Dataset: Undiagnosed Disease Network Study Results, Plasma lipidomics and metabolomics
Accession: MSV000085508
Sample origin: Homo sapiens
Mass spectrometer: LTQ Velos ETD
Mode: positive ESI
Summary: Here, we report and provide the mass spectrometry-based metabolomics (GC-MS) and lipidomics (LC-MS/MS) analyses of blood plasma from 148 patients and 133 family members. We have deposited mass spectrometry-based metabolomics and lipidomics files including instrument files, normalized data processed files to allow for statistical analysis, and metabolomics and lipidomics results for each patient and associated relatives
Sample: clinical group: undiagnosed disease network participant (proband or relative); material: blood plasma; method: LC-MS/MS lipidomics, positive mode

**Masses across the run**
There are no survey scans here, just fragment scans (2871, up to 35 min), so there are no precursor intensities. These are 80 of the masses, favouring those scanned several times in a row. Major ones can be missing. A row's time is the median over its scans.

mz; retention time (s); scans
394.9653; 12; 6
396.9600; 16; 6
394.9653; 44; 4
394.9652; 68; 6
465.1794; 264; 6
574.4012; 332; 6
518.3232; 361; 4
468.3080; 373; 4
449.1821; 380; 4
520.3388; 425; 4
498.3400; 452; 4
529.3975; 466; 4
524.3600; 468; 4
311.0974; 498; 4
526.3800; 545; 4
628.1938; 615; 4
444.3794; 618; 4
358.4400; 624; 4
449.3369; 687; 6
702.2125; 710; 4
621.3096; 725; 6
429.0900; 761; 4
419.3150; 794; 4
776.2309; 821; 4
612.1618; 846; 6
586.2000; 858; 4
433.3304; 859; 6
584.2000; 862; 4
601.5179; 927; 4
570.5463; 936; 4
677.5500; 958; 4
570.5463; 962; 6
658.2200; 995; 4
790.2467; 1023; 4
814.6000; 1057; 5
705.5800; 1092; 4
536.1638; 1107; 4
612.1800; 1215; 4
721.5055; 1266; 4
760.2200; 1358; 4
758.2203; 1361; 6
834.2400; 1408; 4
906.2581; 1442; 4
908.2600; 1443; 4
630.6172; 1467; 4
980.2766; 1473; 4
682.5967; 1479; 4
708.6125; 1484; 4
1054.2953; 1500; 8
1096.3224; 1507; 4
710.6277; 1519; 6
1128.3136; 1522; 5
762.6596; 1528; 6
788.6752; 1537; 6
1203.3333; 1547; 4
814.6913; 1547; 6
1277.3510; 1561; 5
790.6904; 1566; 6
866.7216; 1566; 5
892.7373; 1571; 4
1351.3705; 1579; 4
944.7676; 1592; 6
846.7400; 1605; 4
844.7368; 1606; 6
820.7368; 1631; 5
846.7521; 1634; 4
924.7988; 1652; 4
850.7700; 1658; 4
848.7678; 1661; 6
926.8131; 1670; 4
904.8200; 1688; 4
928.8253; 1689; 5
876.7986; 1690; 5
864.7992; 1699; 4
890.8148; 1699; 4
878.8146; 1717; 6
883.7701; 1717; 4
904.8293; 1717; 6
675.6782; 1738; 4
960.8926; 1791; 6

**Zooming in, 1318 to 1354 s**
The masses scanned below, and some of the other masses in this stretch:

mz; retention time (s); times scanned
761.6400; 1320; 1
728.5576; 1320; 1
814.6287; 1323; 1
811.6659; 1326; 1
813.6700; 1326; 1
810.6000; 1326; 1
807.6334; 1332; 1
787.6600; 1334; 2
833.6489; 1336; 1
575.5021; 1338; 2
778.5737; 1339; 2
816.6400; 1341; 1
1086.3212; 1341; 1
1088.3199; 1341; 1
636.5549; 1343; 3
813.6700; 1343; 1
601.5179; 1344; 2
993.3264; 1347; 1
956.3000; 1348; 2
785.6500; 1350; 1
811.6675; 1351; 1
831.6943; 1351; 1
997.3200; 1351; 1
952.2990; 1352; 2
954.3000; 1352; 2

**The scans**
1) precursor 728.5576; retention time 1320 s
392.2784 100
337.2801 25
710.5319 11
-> Probably PE 36:1, C41H80NO8P, as [M+H-H2O]+. A better scan would help confirm this. (p = 0.73).
Peak assignments:
- 392.2784 C23H38NO4+

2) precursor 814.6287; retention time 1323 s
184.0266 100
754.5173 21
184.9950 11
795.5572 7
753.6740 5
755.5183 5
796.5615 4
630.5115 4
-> Best ion formula, uncertain: C46H89NO8P+. A better scan would help confirm this.

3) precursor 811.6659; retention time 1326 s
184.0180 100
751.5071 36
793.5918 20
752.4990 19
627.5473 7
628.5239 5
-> Best ion formula, uncertain: C47H92N2O6P+. A better scan would help confirm this. (p = 0.69).
Peak assignments:
- 627.5473 C38H76O4P+

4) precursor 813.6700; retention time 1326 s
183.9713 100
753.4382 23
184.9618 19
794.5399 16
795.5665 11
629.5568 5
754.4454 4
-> Best ion formula, uncertain: C47H92N2O6P+. The selected precursor is its M+2 isotope peak.

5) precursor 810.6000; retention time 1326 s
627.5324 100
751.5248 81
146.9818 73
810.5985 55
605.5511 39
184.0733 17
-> Best ion formula, uncertain: C44H86NNaO8P+. A better scan would help confirm this. (p = 0.69).
Peak assignments:
- 810.5985 C44H86NNaO8P+ (precursor)
- 751.5248 C41H77NaO8P+ loss of C3H9N
- 605.5511 C39H73O4+
- 146.9818 C2H5NaO4P+

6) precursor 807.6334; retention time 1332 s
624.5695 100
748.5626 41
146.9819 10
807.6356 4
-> A weak lead: SM 40:2;O2, C45H89N2O6P, [M+Na]+. (p = 0.51).
Peak assignments:
- 807.6356 C45H89N2NaO6P+ (precursor)
- 748.5626 C42H80NNaO6P+ loss of C3H9N
- 146.9819 C2H5NaO4P+

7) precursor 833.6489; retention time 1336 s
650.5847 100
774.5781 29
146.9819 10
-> Probably SM 42:3;O2, C47H91N2O6P, as [M+Na]+. (p = 0.82).
Peak assignments:
- 774.5781 C44H82NNaO6P+ loss of C3H9N
- 146.9819 C2H5NaO4P+

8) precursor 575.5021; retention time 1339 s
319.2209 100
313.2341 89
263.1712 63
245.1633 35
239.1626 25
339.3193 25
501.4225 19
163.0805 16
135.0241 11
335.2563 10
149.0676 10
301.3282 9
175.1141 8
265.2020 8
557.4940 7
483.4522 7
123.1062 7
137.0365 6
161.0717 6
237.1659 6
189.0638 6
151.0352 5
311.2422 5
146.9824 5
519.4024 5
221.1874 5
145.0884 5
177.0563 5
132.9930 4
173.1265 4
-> Best ion formula, uncertain: C37H67O4+. Much of the strong signal is not assigned to this ion.

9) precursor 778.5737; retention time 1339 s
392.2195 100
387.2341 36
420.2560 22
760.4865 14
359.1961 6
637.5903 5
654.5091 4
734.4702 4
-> Ion formula C45H81NO7P+; adduct and structure open. A better scan would help confirm this. (p = 0.98).
Peak assignments:
- 637.5903 C44H77O2+
- 392.2195 C18H35NO6P+

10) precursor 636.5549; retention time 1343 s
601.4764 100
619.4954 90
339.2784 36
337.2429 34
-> Ion formula C39H74NO5+; adduct and structure open. A better scan would help confirm this. Much of the strong signal is not assigned to this ion.

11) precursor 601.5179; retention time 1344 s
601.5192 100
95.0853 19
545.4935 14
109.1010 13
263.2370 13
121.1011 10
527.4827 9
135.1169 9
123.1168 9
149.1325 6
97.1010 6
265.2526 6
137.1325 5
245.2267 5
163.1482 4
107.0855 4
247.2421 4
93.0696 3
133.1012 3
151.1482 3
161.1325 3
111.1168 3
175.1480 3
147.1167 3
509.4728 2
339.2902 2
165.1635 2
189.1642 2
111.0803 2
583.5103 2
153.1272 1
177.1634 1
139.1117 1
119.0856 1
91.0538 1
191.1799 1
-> Best ion formula, uncertain: C39H69O4+. (p = 0.85).
Peak assignments:
- 601.5192 C39H69O4+ (precursor)
- 583.5103 C39H67O3+ loss of H2O
- 545.4935 C36H65O3+ loss of C3H4O
- 527.4827 C36H63O2+ loss of C3H6O2
- 509.4728 C36H61O+ loss of C3H8O3
- 339.2902 C21H39O3+
- 265.2526 C18H33O+
- 263.2370 C18H31O+
- 247.2421 C18H31+
- 245.2267 C18H29+
- 191.1799 C14H23+
- 189.1642 C14H21+
- 177.1634 C13H21+
- 175.1480 C13H19+
- 165.1635 C12H21+
- 163.1482 C12H19+
- 161.1325 C12H17+
- 153.1272 C10H17O+
- 151.1482 C11H19+
- 149.1325 C11H17+
- 147.1167 C11H15+
- 139.1117 C9H15O+
- 137.1325 C10H17+
- 135.1169 C10H15+
- 133.1012 C10H13+
- 123.1168 C9H15+
- 121.1011 C9H13+
- 119.0856 C9H11+
- 111.1168 C8H15+
- 111.0803 C7H11O+
- 109.1010 C8H13+
- 107.0855 C8H11+
- 97.1010 C7H13+
- 95.0853 C7H11+
- 93.0696 C7H9+
- 91.0538 C7H7+

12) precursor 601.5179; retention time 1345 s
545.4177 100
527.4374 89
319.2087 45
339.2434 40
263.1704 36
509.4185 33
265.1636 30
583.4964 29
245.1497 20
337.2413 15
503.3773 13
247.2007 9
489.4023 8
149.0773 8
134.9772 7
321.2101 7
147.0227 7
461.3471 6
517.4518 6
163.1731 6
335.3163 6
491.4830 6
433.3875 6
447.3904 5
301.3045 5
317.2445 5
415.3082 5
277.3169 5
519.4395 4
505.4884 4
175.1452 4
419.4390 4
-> Best ion formula, uncertain: C39H69O4+. A better scan would help confirm this. Much of the strong signal is not assigned to this ion.

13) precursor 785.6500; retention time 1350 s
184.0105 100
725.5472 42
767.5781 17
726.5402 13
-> Best ion formula, uncertain: C45H90N2O6P+. A better scan would help confirm this.

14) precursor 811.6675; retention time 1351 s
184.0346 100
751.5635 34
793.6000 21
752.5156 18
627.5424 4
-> Best ion formula, uncertain: C47H92N2O6P+. A better scan would help confirm this. Much of the strong signal is not assigned to this ion.

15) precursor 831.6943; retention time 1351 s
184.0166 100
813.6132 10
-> Probably SM 42:1;O3, C47H95N2O7P, as [M+H]+. A better scan would help confirm this. (p = 0.73).
Peak assignments:
- 184.0166 C7H7NO3P+

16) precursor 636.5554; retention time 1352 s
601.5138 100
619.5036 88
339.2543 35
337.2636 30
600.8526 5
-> Ion formula C39H74NO5+; adduct and structure open.

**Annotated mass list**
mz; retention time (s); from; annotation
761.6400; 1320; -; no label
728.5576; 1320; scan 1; likely PE 36:1, C41H80NO8P [M+H-H2O]+
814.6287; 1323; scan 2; tentatively C46H89NO8P+
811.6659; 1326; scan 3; tentatively C47H92N2O6P+
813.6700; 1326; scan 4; perhaps an isotope peak of C47H92N2O6P+
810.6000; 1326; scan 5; tentatively C44H86NNaO8P+
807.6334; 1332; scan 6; tentatively SM 40:2;O2, C45H89N2O6P [M+Na]+
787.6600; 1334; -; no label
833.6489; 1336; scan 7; likely SM 42:3;O2, C47H91N2O6P [M+Na]+
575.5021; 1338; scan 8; tentatively C37H67O4+ (the spectrum may be mixed)
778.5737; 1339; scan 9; probably C45H81NO7P+
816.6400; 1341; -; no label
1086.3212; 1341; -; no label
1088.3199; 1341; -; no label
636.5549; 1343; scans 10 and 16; probably C39H74NO5+ (the spectrum may be mixed)
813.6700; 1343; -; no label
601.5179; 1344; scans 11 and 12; tentatively C39H69O4+
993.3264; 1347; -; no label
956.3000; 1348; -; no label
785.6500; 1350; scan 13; tentatively C45H90N2O6P+
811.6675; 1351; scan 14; tentatively C47H92N2O6P+ (the spectrum may be mixed)
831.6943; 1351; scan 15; likely SM 42:1;O3, C47H95N2O7P [M+H]+
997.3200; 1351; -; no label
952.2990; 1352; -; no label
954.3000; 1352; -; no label